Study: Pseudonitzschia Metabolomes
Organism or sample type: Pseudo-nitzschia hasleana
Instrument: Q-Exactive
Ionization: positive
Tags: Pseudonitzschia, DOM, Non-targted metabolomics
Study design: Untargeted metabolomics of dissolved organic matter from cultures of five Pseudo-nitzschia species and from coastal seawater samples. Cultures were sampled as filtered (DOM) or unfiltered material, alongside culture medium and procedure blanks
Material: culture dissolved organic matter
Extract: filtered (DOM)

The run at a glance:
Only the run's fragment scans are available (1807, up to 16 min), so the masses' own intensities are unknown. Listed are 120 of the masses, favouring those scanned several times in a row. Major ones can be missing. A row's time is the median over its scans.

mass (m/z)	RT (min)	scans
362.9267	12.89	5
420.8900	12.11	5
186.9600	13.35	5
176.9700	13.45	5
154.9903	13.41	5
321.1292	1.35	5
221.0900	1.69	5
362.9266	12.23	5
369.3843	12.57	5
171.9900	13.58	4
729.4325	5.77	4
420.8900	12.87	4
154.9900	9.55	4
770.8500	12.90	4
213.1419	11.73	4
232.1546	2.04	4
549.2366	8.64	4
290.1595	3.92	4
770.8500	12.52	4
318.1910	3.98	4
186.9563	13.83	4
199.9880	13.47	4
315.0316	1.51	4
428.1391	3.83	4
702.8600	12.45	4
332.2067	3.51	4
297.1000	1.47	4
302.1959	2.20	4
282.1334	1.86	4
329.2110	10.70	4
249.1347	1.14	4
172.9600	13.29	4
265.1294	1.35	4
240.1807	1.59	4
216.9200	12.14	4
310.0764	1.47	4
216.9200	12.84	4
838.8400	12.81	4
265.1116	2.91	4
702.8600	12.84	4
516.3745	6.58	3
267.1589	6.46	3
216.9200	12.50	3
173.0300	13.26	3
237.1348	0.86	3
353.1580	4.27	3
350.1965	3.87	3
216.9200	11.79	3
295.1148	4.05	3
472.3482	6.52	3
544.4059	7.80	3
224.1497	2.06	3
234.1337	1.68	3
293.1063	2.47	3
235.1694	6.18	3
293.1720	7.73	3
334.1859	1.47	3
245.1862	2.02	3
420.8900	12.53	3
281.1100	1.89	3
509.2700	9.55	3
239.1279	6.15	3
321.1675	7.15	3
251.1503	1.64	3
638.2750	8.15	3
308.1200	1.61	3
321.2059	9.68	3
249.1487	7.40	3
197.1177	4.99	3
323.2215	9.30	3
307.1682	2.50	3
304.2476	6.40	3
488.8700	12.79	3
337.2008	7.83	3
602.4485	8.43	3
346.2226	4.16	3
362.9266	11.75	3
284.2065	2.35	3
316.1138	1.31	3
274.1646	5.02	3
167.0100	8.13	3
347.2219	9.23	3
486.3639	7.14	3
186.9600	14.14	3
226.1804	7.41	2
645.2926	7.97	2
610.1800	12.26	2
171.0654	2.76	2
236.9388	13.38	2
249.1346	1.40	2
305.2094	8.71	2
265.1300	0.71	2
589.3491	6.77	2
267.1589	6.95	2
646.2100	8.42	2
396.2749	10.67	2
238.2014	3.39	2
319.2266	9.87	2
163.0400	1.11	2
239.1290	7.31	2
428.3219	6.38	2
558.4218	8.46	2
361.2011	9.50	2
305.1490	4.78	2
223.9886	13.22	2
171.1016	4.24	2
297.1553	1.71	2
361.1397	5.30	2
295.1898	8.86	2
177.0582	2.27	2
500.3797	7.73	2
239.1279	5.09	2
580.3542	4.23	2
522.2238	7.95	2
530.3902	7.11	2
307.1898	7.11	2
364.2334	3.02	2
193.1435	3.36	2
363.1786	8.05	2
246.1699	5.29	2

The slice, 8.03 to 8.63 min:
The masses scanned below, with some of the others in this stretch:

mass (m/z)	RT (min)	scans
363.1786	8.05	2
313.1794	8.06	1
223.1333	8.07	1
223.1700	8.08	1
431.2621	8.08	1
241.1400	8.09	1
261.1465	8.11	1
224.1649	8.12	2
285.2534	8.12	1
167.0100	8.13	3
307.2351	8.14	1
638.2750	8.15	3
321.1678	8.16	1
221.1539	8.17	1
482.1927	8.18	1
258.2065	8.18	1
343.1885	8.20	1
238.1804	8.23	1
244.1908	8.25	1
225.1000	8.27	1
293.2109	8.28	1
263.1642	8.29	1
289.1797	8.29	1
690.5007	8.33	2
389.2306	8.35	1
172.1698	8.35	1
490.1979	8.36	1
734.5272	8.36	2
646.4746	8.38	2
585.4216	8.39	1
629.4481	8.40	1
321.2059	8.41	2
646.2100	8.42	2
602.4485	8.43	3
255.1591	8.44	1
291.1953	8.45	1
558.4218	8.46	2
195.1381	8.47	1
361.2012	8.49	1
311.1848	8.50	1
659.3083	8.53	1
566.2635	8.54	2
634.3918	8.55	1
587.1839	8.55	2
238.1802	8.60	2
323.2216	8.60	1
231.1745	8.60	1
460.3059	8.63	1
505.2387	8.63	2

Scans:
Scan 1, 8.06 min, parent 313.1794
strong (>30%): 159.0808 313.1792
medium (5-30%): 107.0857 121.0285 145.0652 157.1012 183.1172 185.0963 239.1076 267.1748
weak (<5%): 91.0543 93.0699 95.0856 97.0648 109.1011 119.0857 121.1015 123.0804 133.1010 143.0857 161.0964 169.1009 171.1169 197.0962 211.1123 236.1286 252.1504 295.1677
Composition C20H25O3+; not identified further. Estimated probability 1.00.
Annotated peaks:
91.0543 = C7H7+
93.0699 = C7H9+
95.0856 = C7H11+
97.0648 = C6H9O+
107.0857 = C8H11+
109.1011 = C8H13+
119.0857 = C9H11+
121.0285 = C7H5O2+
121.1015 = C9H13+
123.0804 = C8H11O+
133.1010 = C10H13+
143.0857 = C11H11+
145.0652 = C10H9O+
157.1012 = C12H13+
159.0808 = C11H11O+
161.0964 = C11H13O+
169.1009 = C13H13+
171.1169 = C13H15+
183.1172 = C14H15+
185.0963 = C13H13O+
197.0962 = C14H13O+
211.1123 = C15H15O+
239.1076 = C16H15O2+ (loss of C4H10O)
267.1748 = C19H23O+ (loss of CH2O2)
313.1792 = precursor

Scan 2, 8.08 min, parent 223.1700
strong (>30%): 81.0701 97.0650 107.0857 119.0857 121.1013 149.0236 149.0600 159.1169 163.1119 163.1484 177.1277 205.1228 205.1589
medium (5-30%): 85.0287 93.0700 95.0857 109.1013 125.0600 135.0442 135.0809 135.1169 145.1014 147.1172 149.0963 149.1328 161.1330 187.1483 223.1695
Composition C14H23O2+; not identified further. Estimated probability 0.99.
Annotated peaks:
81.0701 = C6H9+
85.0287 = C4H5O2+
93.0700 = C7H9+
95.0857 = C7H11+
97.0650 = C6H9O+
107.0857 = C8H11+
109.1013 = C8H13+
119.0857 = C9H11+
121.1013 = C9H13+
125.0600 = C7H9O2+ (loss of C7H14)
135.0809 = C9H11O+ (loss of C5H12O)
135.1169 = C10H15+ (loss of C4H8O2)
145.1014 = C11H13+
147.1172 = C11H15+ (loss of C3H8O2)
149.0963 = C10H13O+ (loss of C4H10O)
149.1328 = C11H17+ (loss of C3H6O2)
159.1169 = C12H15+
161.1330 = C12H17+ (loss of C2H6O2)
163.1119 = C11H15O+ (loss of C3H8O)
163.1484 = C12H19+ (loss of C2H4O2)
177.1277 = C12H17O+ (loss of C2H6O)
187.1483 = C14H19+ (loss of 2 H2O)
205.1589 = C14H21O+ (loss of H2O)
223.1695 = precursor

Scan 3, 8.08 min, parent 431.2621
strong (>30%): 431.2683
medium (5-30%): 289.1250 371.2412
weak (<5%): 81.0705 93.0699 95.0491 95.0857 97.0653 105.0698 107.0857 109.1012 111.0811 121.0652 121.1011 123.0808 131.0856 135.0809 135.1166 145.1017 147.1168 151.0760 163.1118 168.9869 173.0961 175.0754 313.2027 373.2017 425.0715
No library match. Formula candidates: C26H39O3S+ 0.76. Assuming C26H39O3S+: assigned ions: 371.2412 C24H35OS+, 289.1250 C17H21O2S+, 175.0754 C11H11O2+, 173.0961 C12H13O+, 163.1118 C11H15O+, 151.0760 C9H11O2+, 147.1168 C11H15+, 145.1017 C11H13+, 135.1166 C10H15+, 135.0809 C9H11O+, 131.0856 C10H11+, 123.0808 C8H11O+, 121.1011 C9H13+, 121.0652 C8H9O+, 111.0811 C7H11O+, 109.1012 C8H13+, 107.0857 C8H11+, 105.0698 C8H9+, 97.0653 C6H9O+, 95.0857 C7H11+, 95.0491 C6H7O+, 93.0699 C7H9+, 81.0705 C6H9+. Losses from the precursor: C2H4O2 to 371.2412.

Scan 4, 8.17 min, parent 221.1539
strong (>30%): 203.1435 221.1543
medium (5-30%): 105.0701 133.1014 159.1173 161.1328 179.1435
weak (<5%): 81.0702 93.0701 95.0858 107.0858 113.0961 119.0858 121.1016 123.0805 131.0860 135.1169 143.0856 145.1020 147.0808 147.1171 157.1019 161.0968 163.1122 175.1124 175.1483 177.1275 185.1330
Composition C14H21O2+; not identified further. Estimated probability 0.99.
Annotated peaks:
81.0702 = C6H9+
93.0701 = C7H9+
95.0858 = C7H11+
105.0701 = C8H9+
107.0858 = C8H11+
113.0961 = C7H13O+
119.0858 = C9H11+
121.1016 = C9H13+
123.0805 = C8H11O+ (loss of C6H10O)
131.0860 = C10H11+ (loss of C4H10O2)
133.1014 = C10H13+ (loss of C4H8O2)
135.1169 = C10H15+ (loss of C4H6O2)
143.0856 = C11H11+
145.1020 = C11H13+ (loss of C3H8O2)
147.1171 = C11H15+ (loss of C3H6O2)
157.1019 = C12H13+
159.1173 = C12H15+ (loss of C2H6O2)
161.0968 = C11H13O+ (loss of C3H8O)
161.1328 = C12H17+ (loss of C2H4O2)
163.1122 = C11H15O+ (loss of C3H6O)
175.1124 = C12H15O+ (loss of C2H6O)
175.1483 = C13H19+ (loss of CH2O2)
177.1275 = C12H17O+ (loss of C2H4O)
179.1435 = C12H19O+ (loss of C2H2O)
185.1330 = C14H17+ (loss of 2 H2O)
203.1435 = C14H19O+ (loss of H2O)
221.1543 = precursor

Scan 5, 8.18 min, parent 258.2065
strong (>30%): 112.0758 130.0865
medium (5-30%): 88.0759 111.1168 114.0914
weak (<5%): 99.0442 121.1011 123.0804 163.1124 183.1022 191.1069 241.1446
Composition C14H28NO3+; not identified further. Estimated probability 0.98.
Annotated peaks:
88.0759 = C4H10NO+
111.1168 = C8H15+
112.0758 = C6H10NO+
114.0914 = C6H12NO+
130.0865 = C6H12NO2+

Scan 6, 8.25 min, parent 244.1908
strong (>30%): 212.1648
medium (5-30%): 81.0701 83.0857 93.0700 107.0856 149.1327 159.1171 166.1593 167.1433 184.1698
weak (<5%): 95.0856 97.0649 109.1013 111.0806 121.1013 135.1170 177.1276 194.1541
Likely formula C13H25NO3 ([M+H]+, ion C13H26NO3+). Estimated probability 1.00.
Annotated peaks:
81.0701 = C6H9+
83.0857 = C6H11+
93.0700 = C7H9+
97.0649 = C6H9O+
107.0856 = C8H11+
111.0806 = C7H11O+
121.1013 = C9H13+
149.1327 = C11H17+
159.1171 = C12H15+
166.1593 = C11H20N+ (loss of C2H6O3)
167.1433 = C11H19O+ (loss of C2H7NO2)
177.1276 = C12H17O+
184.1698 = C11H22NO+ (loss of C2H4O2)
194.1541 = C12H20NO+
212.1648 = C12H22NO2+ (loss of CH4O)

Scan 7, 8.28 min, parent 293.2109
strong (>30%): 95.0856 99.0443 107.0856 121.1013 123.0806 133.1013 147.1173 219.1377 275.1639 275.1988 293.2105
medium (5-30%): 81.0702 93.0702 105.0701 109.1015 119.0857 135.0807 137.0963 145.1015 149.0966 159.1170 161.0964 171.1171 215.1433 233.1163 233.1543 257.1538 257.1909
Composition C18H29O3+; not identified further. Estimated probability 0.99.
Chance of each structure for C18H28O3 [M+H]+:
FA 18:4+1O, CCC=CCC1C(=O)C=CC1CCCCCCCC(=O)O (6%)
none of these (94%)
Annotated peaks:
81.0702 = C6H9+
93.0702 = C7H9+
95.0856 = C7H11+
99.0443 = C5H7O2+
105.0701 = C8H9+
107.0856 = C8H11+
109.1015 = C8H13+
119.0857 = C9H11+
121.1013 = C9H13+
123.0806 = C8H11O+
133.1013 = C10H13+
135.0807 = C9H11O+
137.0963 = C9H13O+
145.1015 = C11H13+
147.1173 = C11H15+
149.0966 = C10H13O+
159.1170 = C12H15+
161.0964 = C11H13O+
215.1433 = C15H19O+
219.1377 = C14H19O2+ (loss of C4H10O)
233.1543 = C15H21O2+ (loss of C3H8O)
257.1909 = C18H25O+ (loss of 2 H2O)
293.2105 = precursor

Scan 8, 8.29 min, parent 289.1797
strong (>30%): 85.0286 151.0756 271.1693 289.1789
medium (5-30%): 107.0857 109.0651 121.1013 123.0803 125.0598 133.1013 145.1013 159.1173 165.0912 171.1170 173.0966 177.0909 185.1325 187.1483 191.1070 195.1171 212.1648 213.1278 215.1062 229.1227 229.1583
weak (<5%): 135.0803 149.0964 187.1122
Composition C18H25O3+; not identified further. Estimated probability 1.00.
Annotated peaks:
85.0286 = C4H5O2+
107.0857 = C8H11+
109.0651 = C7H9O+
121.1013 = C9H13+
123.0803 = C8H11O+
125.0598 = C7H9O2+
133.1013 = C10H13+
135.0803 = C9H11O+
145.1013 = C11H13+
149.0964 = C10H13O+
151.0756 = C9H11O2+
159.1173 = C12H15+
165.0912 = C10H13O2+
171.1170 = C13H15+
173.0966 = C12H13O+
177.0909 = C11H13O2+
185.1325 = C14H17+
187.1122 = C13H15O+
187.1483 = C14H19+
191.1070 = C12H15O2+ (loss of C6H10O)
195.1171 = C15H15+
213.1278 = C15H17O+ (loss of C3H8O2)
215.1062 = C14H15O2+ (loss of C4H10O)
229.1227 = C15H17O2+ (loss of C3H8O)
229.1583 = C16H21O+ (loss of C2H4O2)
271.1693 = C18H23O2+ (loss of H2O)
289.1789 = precursor

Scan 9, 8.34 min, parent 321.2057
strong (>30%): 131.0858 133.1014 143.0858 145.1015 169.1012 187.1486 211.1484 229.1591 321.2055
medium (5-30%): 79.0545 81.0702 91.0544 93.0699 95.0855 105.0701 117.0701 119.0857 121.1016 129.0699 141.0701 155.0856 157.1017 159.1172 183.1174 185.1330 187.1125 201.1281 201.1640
Composition C19H29O4+; not identified further. Estimated probability 1.00.
Annotated peaks:
79.0545 = C6H7+
81.0702 = C6H9+
91.0544 = C7H7+
93.0699 = C7H9+
95.0855 = C7H11+
105.0701 = C8H9+
117.0701 = C9H9+
119.0857 = C9H11+
121.1016 = C9H13+
129.0699 = C10H9+
131.0858 = C10H11+
133.1014 = C10H13+
141.0701 = C11H9+
143.0858 = C11H11+
145.1015 = C11H13+
155.0856 = C12H11+
157.1017 = C12H13+
159.1172 = C12H15+
169.1012 = C13H13+
185.1330 = C14H17+
187.1125 = C13H15O+
187.1486 = C14H19+
201.1281 = C14H17O+
201.1640 = C15H21+
211.1484 = C16H19+
229.1591 = C16H21O+ (loss of C3H8O3)
321.2055 = precursor

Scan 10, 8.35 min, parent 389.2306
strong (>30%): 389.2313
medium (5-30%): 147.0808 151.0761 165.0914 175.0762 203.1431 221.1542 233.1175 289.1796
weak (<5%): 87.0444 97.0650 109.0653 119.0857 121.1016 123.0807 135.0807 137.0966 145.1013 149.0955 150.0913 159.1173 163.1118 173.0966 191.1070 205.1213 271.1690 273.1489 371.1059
Ion formula probably C21H34NaO5+. A better scan would help confirm this. Estimated probability 0.60.
Annotated peaks:
87.0444 = C4H7O2+
97.0650 = C6H9O+
109.0653 = C7H9O+
119.0857 = C9H11+
121.1016 = C9H13+
123.0807 = C8H11O+
135.0807 = C9H11O+
137.0966 = C9H13O+
145.1013 = C11H13+
147.0808 = C10H11O+
149.0955 = C10H13O+
151.0761 = C9H11O2+
159.1173 = C12H15+
163.1118 = C11H15O+
165.0914 = C10H13O2+
173.0966 = C12H13O+
175.0762 = C11H11O2+
191.1070 = C12H15O2+
203.1431 = C14H19O+
221.1542 = C14H21O2+
233.1175 = C14H17O3+
271.1690 = C18H23O2+
289.1796 = C18H25O3+
389.2313 = precursor

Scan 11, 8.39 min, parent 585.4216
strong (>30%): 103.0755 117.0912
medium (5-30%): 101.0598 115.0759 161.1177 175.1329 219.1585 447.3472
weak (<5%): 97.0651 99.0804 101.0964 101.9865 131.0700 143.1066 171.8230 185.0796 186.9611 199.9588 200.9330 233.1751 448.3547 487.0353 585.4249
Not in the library, but it fragments like PPG (9) (CC(O)COC(C)COC(C)COC(C)COC(C)COC(C)COC(C)COC(C)COC(C)CO) offset by +44.0262 = +C2H4O. Likely C29H60O11, observed as [M+H]+. The formula is firmer than the structure.
Annotated peaks:
99.0804 = C6H11O+
101.0598 = C5H9O2+
101.0964 = C6H13O+
103.0755 = C5H11O2+
115.0759 = C6H11O2+
117.0912 = C6H13O2+
143.1066 = C8H15O2+
161.1177 = C8H17O3+
175.1329 = C9H19O3+
219.1585 = C11H23O4+
233.1751 = C12H25O4+
585.4249 = precursor

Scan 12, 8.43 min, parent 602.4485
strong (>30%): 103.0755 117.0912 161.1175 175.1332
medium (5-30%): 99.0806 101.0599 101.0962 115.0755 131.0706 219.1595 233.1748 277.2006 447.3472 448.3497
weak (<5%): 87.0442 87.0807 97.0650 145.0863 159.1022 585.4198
Comes out with scan 11, and together they fit one molecule, C29H60O11, as [M+H]+ there and [M+NH4]+ here. So this ion is probably C29H64NO11+.
Annotated peaks:
87.0807 = C5H11O+
97.0650 = C6H9O+
99.0806 = C6H11O+
101.0599 = C5H9O2+
101.0962 = C6H13O+
103.0755 = C5H11O2+
115.0755 = C6H11O2+
117.0912 = C6H13O2+
131.0706 = C6H11O3+
161.1175 = C8H17O3+
175.1332 = C9H19O3+
219.1595 = C11H23O4+
233.1748 = C12H25O4+
277.2006 = C14H29O5+

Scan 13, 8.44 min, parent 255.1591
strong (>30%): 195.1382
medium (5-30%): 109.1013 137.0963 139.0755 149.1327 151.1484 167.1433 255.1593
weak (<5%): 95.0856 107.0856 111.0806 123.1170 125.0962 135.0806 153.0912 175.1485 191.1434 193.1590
Composition C14H23O4+; not identified further. Estimated probability 0.99.
Annotated peaks:
95.0856 = C7H11+
109.1013 = C8H13+
125.0962 = C8H13O+
137.0963 = C9H13O+
139.0755 = C8H11O2+
149.1327 = C11H17+
151.1484 = C11H19+
167.1433 = C11H19O+ (loss of C3H4O3)
191.1434 = C13H19O+ (loss of CH2O2 + H2O)
195.1382 = C12H19O2+ (loss of C2H4O2)
255.1593 = precursor

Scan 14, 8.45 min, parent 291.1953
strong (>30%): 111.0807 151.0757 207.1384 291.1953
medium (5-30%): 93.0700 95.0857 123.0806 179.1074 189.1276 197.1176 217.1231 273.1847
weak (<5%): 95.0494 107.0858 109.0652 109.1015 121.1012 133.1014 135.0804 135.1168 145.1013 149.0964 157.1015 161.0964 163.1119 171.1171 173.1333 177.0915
Composition C18H27O3+; not identified further. Estimated probability 0.99.
Annotated peaks:
93.0700 = C7H9+
95.0857 = C7H11+
111.0807 = C7H11O+
121.1012 = C9H13+
123.0806 = C8H11O+
133.1014 = C10H13+
135.0804 = C9H11O+
151.0757 = C9H11O2+
157.1015 = C12H13+
161.0964 = C11H13O+
163.1119 = C11H15O+
171.1171 = C13H15+
179.1074 = C11H15O2+
189.1276 = C13H17O+
197.1176 = C11H17O3+ (loss of C7H10)
207.1384 = C13H19O2+ (loss of C5H8O)
217.1231 = C14H17O2+ (loss of C4H10O)
273.1847 = C18H25O2+ (loss of H2O)
291.1953 = precursor

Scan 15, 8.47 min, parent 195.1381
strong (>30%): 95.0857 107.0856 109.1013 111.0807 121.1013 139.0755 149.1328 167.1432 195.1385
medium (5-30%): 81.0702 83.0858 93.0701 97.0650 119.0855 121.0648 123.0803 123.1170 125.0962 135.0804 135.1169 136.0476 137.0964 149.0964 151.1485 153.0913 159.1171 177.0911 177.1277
Composition C12H19O2+; not identified further. Estimated probability 1.00.
Annotated peaks:
81.0702 = C6H9+
83.0858 = C6H11+
93.0701 = C7H9+
95.0857 = C7H11+
97.0650 = C6H9O+ (loss of C6H10O)
107.0856 = C8H11+ (loss of C4H8O2)
109.1013 = C8H13+ (loss of C4H6O2)
111.0807 = C7H11O+ (loss of C5H8O)
119.0855 = C9H11+ (loss of C3H8O2)
121.0648 = C8H9O+ (loss of C4H10O)
121.1013 = C9H13+ (loss of C3H6O2)
123.0803 = C8H11O+ (loss of C4H8O)
123.1170 = C9H15+ (loss of C3H4O2)
125.0962 = C8H13O+ (loss of C4H6O)
135.0804 = C9H11O+ (loss of C3H8O)
135.1169 = C10H15+ (loss of C2H4O2)
137.0964 = C9H13O+ (loss of C3H6O)
139.0755 = C8H11O2+ (loss of C4H8)
149.0964 = C10H13O+ (loss of C2H6O)
149.1328 = C11H17+ (loss of CH2O2)
151.1485 = C11H19+ (loss of CO2)
153.0913 = C9H13O2+ (loss of C3H6)
159.1171 = C12H15+ (loss of 2 H2O)
167.1432 = C11H19O+ (loss of CO)
177.1277 = C12H17O+ (loss of H2O)
195.1385 = precursor

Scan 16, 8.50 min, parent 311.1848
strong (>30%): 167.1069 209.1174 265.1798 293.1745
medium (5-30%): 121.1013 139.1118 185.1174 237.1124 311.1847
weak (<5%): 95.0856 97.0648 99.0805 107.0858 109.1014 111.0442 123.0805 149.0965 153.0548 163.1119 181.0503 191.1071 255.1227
Composition C17H27O5+; not identified further. Estimated probability 0.94.
Annotated peaks:
99.0805 = C6H11O+
121.1013 = C9H13+
123.0805 = C8H11O+
139.1118 = C9H15O+
167.1069 = C10H15O2+
181.0503 = C9H9O4+
185.1174 = C10H17O3+
209.1174 = C12H17O3+
237.1124 = C13H17O4+ (loss of C4H10O)
265.1798 = C16H25O3+ (loss of CH2O2)
293.1745 = C17H25O4+ (loss of H2O)
311.1847 = precursor

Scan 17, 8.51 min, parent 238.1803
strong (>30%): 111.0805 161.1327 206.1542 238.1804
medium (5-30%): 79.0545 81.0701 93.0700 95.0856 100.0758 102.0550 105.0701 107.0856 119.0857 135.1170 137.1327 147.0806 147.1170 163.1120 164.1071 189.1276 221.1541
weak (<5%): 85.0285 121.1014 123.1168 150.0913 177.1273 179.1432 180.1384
Composition C14H24NO2+; not identified further. Estimated probability 0.95.
Annotated peaks:
79.0545 = C6H7+
81.0701 = C6H9+
85.0285 = C4H5O2+
93.0700 = C7H9+
95.0856 = C7H11+
100.0758 = C5H10NO+
102.0550 = C4H8NO2+
105.0701 = C8H9+
107.0856 = C8H11+
111.0805 = C7H11O+
119.0857 = C9H11+
121.1014 = C9H13+
123.1168 = C9H15+
135.1170 = C10H15+
137.1327 = C10H17+
147.1170 = C11H15+ (loss of C3H9NO2)
150.0913 = C9H12NO+ (loss of C5H12O)
161.1327 = C12H17+ (loss of C2H7NO2)
163.1120 = C11H15O+ (loss of C3H9NO)
164.1071 = C10H14NO+ (loss of C4H10O)
177.1273 = C12H17O+ (loss of C2H7NO)
179.1432 = C12H19O+ (loss of C2H5NO)
180.1384 = C11H18NO+ (loss of C3H6O)
189.1276 = C13H17O+
206.1542 = C13H20NO+ (loss of CH4O)
221.1541 = C14H21O2+ (loss of NH3)
238.1804 = precursor

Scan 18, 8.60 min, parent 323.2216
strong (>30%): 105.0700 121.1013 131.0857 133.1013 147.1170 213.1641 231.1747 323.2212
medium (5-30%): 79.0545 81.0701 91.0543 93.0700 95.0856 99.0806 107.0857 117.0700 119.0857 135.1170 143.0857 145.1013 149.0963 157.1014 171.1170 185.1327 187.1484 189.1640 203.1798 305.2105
Composition C19H31O4+; not identified further. Estimated probability 1.00.
Annotated peaks:
79.0545 = C6H7+
81.0701 = C6H9+
91.0543 = C7H7+
93.0700 = C7H9+
95.0856 = C7H11+
99.0806 = C6H11O+
105.0700 = C8H9+
107.0857 = C8H11+
117.0700 = C9H9+
119.0857 = C9H11+
121.1013 = C9H13+
131.0857 = C10H11+
133.1013 = C10H13+
135.1170 = C10H15+
143.0857 = C11H11+
145.1013 = C11H13+
147.1170 = C11H15+
149.0963 = C10H13O+
157.1014 = C12H13+
171.1170 = C13H15+
187.1484 = C14H19+
189.1640 = C14H21+
203.1798 = C15H23+
213.1641 = C16H21+
231.1747 = C16H23O+ (loss of C3H8O3)
305.2105 = C19H29O3+ (loss of H2O)
323.2212 = precursor

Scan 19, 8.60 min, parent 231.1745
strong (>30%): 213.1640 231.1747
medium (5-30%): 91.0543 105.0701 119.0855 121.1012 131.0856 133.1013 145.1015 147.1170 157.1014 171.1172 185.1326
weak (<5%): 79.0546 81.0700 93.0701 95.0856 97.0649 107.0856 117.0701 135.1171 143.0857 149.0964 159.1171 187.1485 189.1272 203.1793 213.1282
Composition C16H23O+; not identified further. Estimated probability 1.00.
Annotated peaks:
79.0546 = C6H7+
81.0700 = C6H9+
91.0543 = C7H7+
93.0701 = C7H9+
95.0856 = C7H11+
97.0649 = C6H9O+
105.0701 = C8H9+
107.0856 = C8H11+
117.0701 = C9H9+
119.0855 = C9H11+
121.1012 = C9H13+
131.0856 = C10H11+
133.1013 = C10H13+ (loss of C6H10O)
135.1171 = C10H15+ (loss of C6H8O)
143.0857 = C11H11+ (loss of C5H12O)
145.1015 = C11H13+ (loss of C5H10O)
147.1170 = C11H15+ (loss of C5H8O)
149.0964 = C10H13O+ (loss of C6H10)
157.1014 = C12H13+ (loss of C4H10O)
159.1171 = C12H15+ (loss of C4H8O)
171.1172 = C13H15+ (loss of C3H8O)
185.1326 = C14H17+ (loss of C2H6O)
187.1485 = C14H19+ (loss of C2H4O)
189.1272 = C13H17O+ (loss of C3H6)
203.1793 = C15H23+ (loss of CO)
213.1640 = C16H21+ (loss of H2O)
231.1747 = precursor

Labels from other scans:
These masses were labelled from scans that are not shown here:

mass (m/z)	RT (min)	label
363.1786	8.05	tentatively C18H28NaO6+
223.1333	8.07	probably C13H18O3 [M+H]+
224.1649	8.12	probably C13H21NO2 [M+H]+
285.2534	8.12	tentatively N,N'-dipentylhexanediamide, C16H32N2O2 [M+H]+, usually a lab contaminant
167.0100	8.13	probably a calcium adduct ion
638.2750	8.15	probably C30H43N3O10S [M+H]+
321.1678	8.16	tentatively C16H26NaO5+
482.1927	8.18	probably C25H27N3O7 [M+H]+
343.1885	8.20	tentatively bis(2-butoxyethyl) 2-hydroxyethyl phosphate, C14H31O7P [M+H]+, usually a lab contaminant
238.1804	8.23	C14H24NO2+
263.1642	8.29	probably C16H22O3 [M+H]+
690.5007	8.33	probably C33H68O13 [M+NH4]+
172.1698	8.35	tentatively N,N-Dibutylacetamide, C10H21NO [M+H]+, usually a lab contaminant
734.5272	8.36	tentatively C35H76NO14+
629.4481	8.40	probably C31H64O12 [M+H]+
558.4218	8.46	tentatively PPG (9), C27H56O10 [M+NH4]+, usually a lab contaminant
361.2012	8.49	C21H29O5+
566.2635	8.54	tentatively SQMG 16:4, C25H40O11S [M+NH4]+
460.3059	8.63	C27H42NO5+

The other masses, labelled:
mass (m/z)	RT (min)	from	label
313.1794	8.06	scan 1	C20H25O3+
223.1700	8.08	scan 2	C14H23O2+
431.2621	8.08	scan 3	not assigned
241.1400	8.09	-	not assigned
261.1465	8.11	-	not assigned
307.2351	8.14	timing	probably [M+Na]+ of the molecule that gives 285.2534 (tentatively N,N'-dipentylhexanediamide), usually a lab contaminant
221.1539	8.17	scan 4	C14H21O2+
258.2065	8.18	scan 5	C14H28NO3+
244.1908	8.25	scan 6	probably C13H25NO3 [M+H]+
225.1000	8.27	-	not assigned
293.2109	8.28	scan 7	C18H29O3+
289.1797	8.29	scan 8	C18H25O3+
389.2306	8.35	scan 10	tentatively C21H34NaO5+
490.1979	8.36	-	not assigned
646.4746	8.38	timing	probably [M+NH4]+ of the molecule that gives 629.4481 (C31H64O12)
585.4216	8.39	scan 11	probably C29H60O11 [M+H]+
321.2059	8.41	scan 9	C19H29O4+
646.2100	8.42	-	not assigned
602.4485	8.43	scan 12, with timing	probably [M+NH4]+ of the molecule that gives 585.4216 (C29H60O11)
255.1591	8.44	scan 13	C14H23O4+
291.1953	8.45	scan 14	C18H27O3+
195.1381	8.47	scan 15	C12H19O2+
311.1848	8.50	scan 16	C17H27O5+
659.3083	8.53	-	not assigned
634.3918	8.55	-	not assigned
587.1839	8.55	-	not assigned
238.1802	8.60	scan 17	C14H24NO2+
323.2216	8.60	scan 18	C19H31O4+
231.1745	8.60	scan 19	C16H23O+
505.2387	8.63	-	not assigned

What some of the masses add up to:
- At 8.12 min, 2 masses probably come from one molecule, tentatively N,N'-dipentylhexanediamide (C16H32N2O2), usually a lab contaminant: 285.2534 [M+H]+ and 307.2351 [M+Na]+.
- At 8.39 min, 2 masses probably come from one molecule, C29H60O11: 585.4216 [M+H]+ and 602.4485 [M+NH4]+.
- At 8.40 min, 2 masses probably come from one molecule, C31H64O12: 629.4481 [M+H]+ and 646.4746 [M+NH4]+.